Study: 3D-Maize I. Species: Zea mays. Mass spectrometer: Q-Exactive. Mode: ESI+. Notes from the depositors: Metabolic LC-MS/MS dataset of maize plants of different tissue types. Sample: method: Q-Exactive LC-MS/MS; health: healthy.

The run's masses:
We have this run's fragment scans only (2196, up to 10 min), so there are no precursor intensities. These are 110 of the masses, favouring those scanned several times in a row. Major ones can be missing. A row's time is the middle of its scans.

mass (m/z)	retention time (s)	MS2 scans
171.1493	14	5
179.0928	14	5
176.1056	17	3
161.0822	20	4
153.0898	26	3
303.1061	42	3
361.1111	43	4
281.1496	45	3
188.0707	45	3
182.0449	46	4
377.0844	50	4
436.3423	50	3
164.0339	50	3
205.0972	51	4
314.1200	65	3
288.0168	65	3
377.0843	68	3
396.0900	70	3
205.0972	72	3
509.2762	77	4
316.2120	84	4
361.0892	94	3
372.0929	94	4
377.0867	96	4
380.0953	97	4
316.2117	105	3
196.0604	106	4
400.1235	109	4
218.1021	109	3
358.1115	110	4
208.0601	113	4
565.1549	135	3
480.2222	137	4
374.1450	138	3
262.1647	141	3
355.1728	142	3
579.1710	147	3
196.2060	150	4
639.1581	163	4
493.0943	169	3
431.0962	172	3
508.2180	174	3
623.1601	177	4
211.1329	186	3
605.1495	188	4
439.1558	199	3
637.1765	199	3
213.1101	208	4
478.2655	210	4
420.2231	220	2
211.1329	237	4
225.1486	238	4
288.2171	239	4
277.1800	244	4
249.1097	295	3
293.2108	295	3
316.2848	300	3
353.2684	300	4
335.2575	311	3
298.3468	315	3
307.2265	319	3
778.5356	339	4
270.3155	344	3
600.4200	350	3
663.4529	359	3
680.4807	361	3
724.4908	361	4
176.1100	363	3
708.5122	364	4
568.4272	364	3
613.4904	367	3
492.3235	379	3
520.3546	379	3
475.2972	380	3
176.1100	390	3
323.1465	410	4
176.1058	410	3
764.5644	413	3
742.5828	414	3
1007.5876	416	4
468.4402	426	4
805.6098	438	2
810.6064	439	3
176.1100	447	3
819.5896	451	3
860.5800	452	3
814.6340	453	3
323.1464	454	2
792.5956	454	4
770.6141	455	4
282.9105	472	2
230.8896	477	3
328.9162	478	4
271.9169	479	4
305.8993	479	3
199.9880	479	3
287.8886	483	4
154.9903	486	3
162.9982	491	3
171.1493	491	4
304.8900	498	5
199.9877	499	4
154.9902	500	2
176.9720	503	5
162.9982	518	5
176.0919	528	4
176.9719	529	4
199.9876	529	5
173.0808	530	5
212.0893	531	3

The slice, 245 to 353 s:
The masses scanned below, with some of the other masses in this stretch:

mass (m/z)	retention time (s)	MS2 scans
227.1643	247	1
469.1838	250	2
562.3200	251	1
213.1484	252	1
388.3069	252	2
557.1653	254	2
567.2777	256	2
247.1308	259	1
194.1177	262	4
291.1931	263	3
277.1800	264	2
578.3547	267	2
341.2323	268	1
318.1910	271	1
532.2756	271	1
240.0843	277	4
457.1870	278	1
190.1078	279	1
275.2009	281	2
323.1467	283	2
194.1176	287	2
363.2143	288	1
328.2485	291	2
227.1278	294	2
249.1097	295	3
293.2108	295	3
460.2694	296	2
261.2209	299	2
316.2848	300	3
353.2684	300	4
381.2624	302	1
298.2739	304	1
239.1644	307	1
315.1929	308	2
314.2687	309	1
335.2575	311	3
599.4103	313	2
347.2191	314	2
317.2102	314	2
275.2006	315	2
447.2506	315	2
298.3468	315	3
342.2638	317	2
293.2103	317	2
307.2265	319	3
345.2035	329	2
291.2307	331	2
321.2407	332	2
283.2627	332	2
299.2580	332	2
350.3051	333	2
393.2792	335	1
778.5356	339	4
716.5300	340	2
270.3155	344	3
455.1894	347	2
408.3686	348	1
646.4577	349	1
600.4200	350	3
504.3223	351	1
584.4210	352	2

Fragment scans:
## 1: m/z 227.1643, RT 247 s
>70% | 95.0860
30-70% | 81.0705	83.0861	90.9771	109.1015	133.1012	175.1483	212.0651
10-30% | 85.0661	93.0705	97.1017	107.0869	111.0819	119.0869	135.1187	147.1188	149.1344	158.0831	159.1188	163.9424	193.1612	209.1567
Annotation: Composition C13H23O3+; not identified further. A better scan would help confirm this.

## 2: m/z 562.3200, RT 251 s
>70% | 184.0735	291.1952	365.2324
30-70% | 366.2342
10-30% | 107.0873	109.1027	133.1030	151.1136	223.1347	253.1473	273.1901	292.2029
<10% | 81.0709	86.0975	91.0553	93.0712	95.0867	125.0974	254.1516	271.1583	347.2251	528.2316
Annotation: By mass alone: 86.0975 C5H12N+, 81.0709 C6H9+. Formula: undetermined. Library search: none.

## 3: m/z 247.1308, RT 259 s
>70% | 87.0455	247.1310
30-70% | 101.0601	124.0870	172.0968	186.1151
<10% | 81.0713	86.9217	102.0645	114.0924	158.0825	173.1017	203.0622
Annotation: Composition C13H20NaO3+; not identified further. Another ion of the same compound would help confirm this.

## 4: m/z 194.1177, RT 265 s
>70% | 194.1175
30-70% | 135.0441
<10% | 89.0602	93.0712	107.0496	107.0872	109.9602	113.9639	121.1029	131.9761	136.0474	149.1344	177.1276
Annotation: Composition C11H16NO2+; not identified further. (p = 0.99).
Annotated peaks:
- 194.1175: C11H16NO2+ (precursor)
- 135.0441: C8H7O2+ (loss of C3H9N)
- 107.0496: C7H7O+ (loss of C4H9NO)

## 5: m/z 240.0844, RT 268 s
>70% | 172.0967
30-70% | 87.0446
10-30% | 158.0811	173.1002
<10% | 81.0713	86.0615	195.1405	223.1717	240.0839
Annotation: Ion C9H15NNaO5+, likely [M+Na]+ of C9H15NO5; structure open. (p = 0.92). Likely class: Carboxylic acids and derivatives. Another ion of the same compound would help confirm this.
Annotated peaks:
- 240.0839: C9H15NNaO5+ (precursor)
- 172.0967: C8H14NO3+ (loss of CHNaO2)
- 158.0811: C7H12NO3+ (loss of C2H3NaO2)
- 87.0446: C4H7O2+ (loss of C5H8NNaO3)

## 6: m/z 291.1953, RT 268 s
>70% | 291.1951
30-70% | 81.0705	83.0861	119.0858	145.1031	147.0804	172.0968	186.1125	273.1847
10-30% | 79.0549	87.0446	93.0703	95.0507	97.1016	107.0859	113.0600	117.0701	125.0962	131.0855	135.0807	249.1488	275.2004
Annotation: Composition C18H27O3+; not identified further. (p = 0.99).
Annotated peaks:
- 291.1951: C18H27O3+ (precursor)
- 273.1847: C18H25O2+ (loss of H2O)
- 249.1488: C15H21O3+ (loss of C3H6)
- 147.0804: C10H11O+ (loss of C8H16O2)
- 135.0807: C9H11O+ (loss of C9H16O2)
- 131.0855: C10H11+ (loss of C8H16O3)
- 125.0962: C8H13O+ (loss of C10H14O2)
- 119.0858: C9H11+ (loss of C9H16O3)
- 117.0701: C9H9+ (loss of C9H18O3)
- 113.0600: C6H9O2+ (loss of C12H18O)
- 107.0859: C8H11+ (loss of C10H16O3)
- 97.1016: C7H13+ (loss of C11H14O3)
- 93.0703: C7H9+ (loss of C11H18O3)
- 87.0446: C4H7O2+
- 83.0861: C6H11+
- 81.0705: C6H9+
- 79.0549: C6H7+

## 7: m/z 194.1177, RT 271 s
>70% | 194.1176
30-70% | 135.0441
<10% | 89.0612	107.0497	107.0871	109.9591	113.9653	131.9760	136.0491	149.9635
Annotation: Composition C11H16NO2+; not identified further. (p = 0.99).
Annotated peaks:
- 194.1176: C11H16NO2+ (precursor)
- 135.0441: C8H7O2+ (loss of C3H9N)
- 107.0497: C7H7O+ (loss of C4H9NO)

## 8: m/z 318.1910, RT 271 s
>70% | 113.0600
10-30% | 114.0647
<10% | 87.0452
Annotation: Ion formula probably C15H28NO6+. Another ion of the same compound would help confirm this. (p = 0.70).
Annotated peaks:
- 113.0600: C6H9O2+
- 87.0452: C4H7O2+

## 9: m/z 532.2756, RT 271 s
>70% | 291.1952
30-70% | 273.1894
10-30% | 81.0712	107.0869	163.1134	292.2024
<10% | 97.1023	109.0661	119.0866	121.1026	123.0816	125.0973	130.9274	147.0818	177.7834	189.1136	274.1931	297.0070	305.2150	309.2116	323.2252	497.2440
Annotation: By mass alone: 123.0816 C8H11O+, 119.0866 C9H11+. Formula: undetermined. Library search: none.

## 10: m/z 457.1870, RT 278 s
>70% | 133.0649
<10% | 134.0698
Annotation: Formula candidates: C26H25N4O4+, score 0.15. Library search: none.

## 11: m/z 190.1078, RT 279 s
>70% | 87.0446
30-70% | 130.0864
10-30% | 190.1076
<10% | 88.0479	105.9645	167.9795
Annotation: Composition C8H16NO4+; not identified further. (p = 1.00).
Annotated peaks:
- 190.1076: C8H16NO4+ (precursor)
- 130.0864: C6H12NO2+ (loss of C2H4O2)
- 87.0446: C4H7O2+ (loss of C4H9NO2)

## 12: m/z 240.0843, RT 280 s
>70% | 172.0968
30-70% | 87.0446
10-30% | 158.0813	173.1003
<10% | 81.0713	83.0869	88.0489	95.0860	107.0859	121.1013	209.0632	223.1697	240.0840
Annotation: Ion C9H15NNaO5+, likely [M+Na]+ of C9H15NO5; structure open. Another ion of the same compound would help confirm this. (p = 0.92).
Annotated peaks:
- 240.0840: C9H15NNaO5+ (precursor)
- 172.0968: C8H14NO3+ (loss of CHNaO2)
- 158.0813: C7H12NO3+ (loss of C2H3NaO2)
- 107.0859: C8H11+ (loss of CH4NNaO5)
- 95.0860: C7H11+ (loss of C2H4NNaO5)
- 87.0446: C4H7O2+ (loss of C5H8NNaO3)

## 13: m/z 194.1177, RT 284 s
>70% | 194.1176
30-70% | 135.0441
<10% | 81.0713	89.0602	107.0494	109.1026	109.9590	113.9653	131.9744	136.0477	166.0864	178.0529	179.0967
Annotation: Composition C11H16NO2+; not identified further. (p = 0.99).
Annotated peaks:
- 194.1176: C11H16NO2+ (precursor)
- 166.0864: C9H12NO2+ (loss of C2H4)
- 135.0441: C8H7O2+ (loss of C3H9N)
- 107.0494: C7H7O+ (loss of C4H9NO)

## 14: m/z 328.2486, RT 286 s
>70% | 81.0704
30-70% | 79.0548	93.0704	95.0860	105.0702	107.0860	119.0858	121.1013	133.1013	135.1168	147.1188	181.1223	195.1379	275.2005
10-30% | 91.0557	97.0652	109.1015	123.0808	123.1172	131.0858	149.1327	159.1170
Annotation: Ion C18H34NO4+, likely [M+NH4]+ of C18H30O4; structure open. (p = 0.98).
Annotated peaks:
- 275.2005: C18H27O2+ (loss of 2 H2O + NH3)
- 195.1379: C12H19O2+ (loss of C6H15NO2)
- 181.1223: C11H17O2+ (loss of C7H17NO2)
- 159.1170: C12H15+
- 149.1327: C11H17+ (loss of C7H17NO4)
- 135.1168: C10H15+ (loss of C8H19NO4)
- 133.1013: C10H13+
- 131.0858: C10H11+
- 123.1172: C9H15+
- 123.0808: C8H11O+
- 121.1013: C9H13+
- 119.0858: C9H11+
- 109.1015: C8H13+
- 107.0860: C8H11+
- 105.0702: C8H9+
- 97.0652: C6H9O+
- 95.0860: C7H11+
- 93.0704: C7H9+
- 81.0704: C6H9+
- 79.0548: C6H7+

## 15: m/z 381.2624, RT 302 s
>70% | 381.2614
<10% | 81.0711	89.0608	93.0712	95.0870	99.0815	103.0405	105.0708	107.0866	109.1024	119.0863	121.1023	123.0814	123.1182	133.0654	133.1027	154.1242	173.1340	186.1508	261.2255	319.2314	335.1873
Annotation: By mass alone: 123.0814 C8H11O+, 121.1023 C9H13+, 119.0863 C9H11+, 107.0866 C8H11+, 105.0708 C8H9+, 99.0815 C6H11O+, 89.0608 C4H9O2+. Formula: undetermined. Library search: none.

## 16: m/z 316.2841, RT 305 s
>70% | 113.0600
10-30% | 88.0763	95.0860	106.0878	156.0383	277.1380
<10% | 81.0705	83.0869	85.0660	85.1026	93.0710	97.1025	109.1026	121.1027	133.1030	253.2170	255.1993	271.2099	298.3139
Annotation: Composition C18H38NO3+; not identified further. A better scan would help confirm this. (p = 0.98).
Annotated peaks:
- 253.2170: C16H29O2+
- 113.0600: C6H9O2+
- 95.0860: C7H11+
- 93.0710: C7H9+
- 81.0705: C6H9+

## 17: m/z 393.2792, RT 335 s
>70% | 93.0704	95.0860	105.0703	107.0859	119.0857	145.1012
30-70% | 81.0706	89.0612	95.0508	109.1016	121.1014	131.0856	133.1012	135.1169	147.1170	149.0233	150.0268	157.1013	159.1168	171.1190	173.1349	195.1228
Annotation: Ion C27H37O2+, likely [M+H]+ of C27H36O2; structure open. (p = 0.74).
Structure candidates for C27H36O2 [M+H]+, most likely first:
- 3-hydroxy-10'-apo-alpha-carotenal, CC(C=CC=O)=CC=CC=C(C)C=CC=C(C)C=CC1C(C)=CC(O)CC1(C)C, p=0.37
- not listed, p=0.63
Annotated peaks:
- 159.1168: C12H15+
- 157.1013: C12H13+
- 147.1170: C11H15+
- 145.1012: C11H13+
- 135.1169: C10H15+
- 133.1012: C10H13+
- 131.0856: C10H11+
- 121.1014: C9H13+
- 119.0857: C9H11+
- 109.1016: C8H13+
- 107.0859: C8H11+
- 105.0703: C8H9+
- 95.0860: C7H11+
- 93.0704: C7H9+
- 81.0706: C6H9+

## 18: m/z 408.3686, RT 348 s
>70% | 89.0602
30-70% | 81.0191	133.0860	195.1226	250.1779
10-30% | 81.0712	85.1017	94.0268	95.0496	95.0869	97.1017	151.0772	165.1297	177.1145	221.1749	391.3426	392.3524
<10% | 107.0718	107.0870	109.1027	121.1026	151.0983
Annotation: Ion formula probably C22H50NO5+. (p = 0.59).
Structure candidates for C22H46O5 [M+NH4]+, most likely first:
- 2-[2-[2-(2-tetradecoxyethoxy)ethoxy]ethoxy]ethanol, CCCCCCCCCCCCCCOCCOCCOCCOCCO, p=0.31
- not listed, p=0.69
Annotated peaks:
- 391.3426: C22H47O5+ (loss of NH3)
- 221.1749: C11H25O4+ (loss of C11H25NO)
- 195.1226: C8H19O5+
- 97.1017: C7H13+
- 95.0496: C6H7O+
- 85.1017: C6H13+

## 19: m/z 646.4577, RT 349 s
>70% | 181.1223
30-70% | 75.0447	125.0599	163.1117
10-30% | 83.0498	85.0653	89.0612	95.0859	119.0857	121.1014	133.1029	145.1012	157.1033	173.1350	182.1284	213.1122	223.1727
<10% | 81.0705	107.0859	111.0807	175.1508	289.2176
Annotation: By mass alone: 145.1012 C11H13+, 121.1014 C9H13+, 119.0857 C9H11+, 111.0807 C7H11O+, 107.0859 C8H11+, 95.0859 C7H11+, 85.0653 C5H9O+, 83.0498 C5H7O+, 81.0705 C6H9+, 75.0447 C3H7O2+. Formula: undetermined. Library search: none.

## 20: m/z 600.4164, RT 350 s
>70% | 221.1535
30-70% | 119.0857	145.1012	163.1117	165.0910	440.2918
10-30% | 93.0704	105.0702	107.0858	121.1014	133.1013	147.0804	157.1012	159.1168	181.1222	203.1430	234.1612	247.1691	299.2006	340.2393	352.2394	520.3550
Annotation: By mass alone: 159.1168 C12H15+, 157.1012 C12H13+, 145.1012 C11H13+, 133.1013 C10H13+, 121.1014 C9H13+, 119.0857 C9H11+, 107.0858 C8H11+, 105.0702 C8H9+, 93.0704 C7H9+. Formula candidates: C36H59NO4P+, score 0.14. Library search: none.

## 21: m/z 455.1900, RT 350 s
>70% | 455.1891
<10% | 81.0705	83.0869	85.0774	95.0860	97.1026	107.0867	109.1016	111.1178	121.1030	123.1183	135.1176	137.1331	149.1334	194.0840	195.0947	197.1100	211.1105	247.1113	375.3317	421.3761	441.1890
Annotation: Ion formula probably C20H32NaO10+. Another ion of the same compound would help confirm this.

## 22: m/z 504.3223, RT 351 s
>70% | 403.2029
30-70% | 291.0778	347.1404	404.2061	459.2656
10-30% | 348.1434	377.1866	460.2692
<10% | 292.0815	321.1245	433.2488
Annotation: Losses from the precursor: C2H7N to 459.2656. Formula candidates: C31H42N3O3+, score 0.10. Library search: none.

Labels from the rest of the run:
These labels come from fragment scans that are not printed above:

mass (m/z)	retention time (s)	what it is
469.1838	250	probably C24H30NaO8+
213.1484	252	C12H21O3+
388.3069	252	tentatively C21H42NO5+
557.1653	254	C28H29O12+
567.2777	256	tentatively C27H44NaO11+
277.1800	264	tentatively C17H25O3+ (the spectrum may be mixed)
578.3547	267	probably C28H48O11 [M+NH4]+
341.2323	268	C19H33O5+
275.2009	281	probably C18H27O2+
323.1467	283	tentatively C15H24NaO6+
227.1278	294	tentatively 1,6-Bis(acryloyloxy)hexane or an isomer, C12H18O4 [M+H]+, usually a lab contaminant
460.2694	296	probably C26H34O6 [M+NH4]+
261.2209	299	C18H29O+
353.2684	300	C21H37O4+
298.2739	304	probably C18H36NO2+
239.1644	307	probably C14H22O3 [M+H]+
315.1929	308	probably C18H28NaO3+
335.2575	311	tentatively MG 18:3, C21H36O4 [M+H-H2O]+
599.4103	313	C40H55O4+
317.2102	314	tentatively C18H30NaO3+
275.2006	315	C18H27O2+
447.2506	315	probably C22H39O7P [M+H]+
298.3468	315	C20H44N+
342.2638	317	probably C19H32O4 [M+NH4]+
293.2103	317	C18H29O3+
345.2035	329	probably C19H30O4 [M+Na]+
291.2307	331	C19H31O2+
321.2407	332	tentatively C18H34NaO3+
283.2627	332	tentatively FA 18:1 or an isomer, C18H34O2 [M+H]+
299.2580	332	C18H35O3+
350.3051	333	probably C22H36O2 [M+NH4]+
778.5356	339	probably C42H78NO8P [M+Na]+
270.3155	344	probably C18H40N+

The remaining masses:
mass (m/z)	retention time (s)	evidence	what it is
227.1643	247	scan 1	probably C13H23O3+
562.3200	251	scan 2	not assigned
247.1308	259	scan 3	probably C13H20NaO3+
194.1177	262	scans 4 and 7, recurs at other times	C11H16NO2+ (perhaps background, or a peak's tail)
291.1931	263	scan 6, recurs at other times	C18H27O3+ (perhaps background, or a peak's tail)
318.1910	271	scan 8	tentatively C15H28NO6+
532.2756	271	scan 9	not assigned
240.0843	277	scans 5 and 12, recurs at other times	probably C9H15NO5 [M+Na]+ (perhaps background, or a peak's tail)
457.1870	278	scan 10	not assigned
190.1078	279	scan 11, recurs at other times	C8H16NO4+ (perhaps background, or a peak's tail)
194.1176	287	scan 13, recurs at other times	C11H16NO2+ (perhaps background, or a peak's tail)
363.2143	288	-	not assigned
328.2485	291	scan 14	probably C18H30O4 [M+NH4]+
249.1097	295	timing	probably [M+Na]+ of the molecule that gives 227.1278 (tentatively 1,6-Bis(acryloyloxy)hexane or an isomer), usually a lab contaminant
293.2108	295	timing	probably [M+H-H2O]+ of the molecule that gives 328.2485 (C18H30O4)
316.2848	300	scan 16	probably C18H38NO3+
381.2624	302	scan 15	not assigned
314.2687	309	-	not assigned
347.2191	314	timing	probably [M+Na]+ of the molecule that gives 342.2638 (C19H32O4)
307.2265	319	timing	probably [M+H-H2O]+ of the molecule that gives 342.2638 (C19H32O4)
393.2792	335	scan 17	probably C27H36O2 [M+H]+
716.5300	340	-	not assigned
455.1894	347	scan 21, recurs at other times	tentatively C20H32NaO10+ (perhaps background, or a peak's tail)
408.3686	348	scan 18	tentatively C22H50NO5+
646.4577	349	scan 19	not assigned
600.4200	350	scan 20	not assigned
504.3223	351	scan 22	not assigned
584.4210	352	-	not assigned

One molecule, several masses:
- At 291 s, 2 masses probably come from one molecule, C18H30O4: 328.2485 [M+NH4]+ and 293.2108 [M+H-H2O]+.
- At 294 s, 2 masses probably come from one molecule, tentatively 1,6-Bis(acryloyloxy)hexane or an isomer (C12H18O4), usually a lab contaminant: 227.1278 [M+H]+ and 249.1097 [M+Na]+.
- At 317 s, 3 masses probably come from one molecule, C19H32O4: 342.2638 [M+NH4]+, 347.2191 [M+Na]+ and 307.2265 [M+H-H2O]+.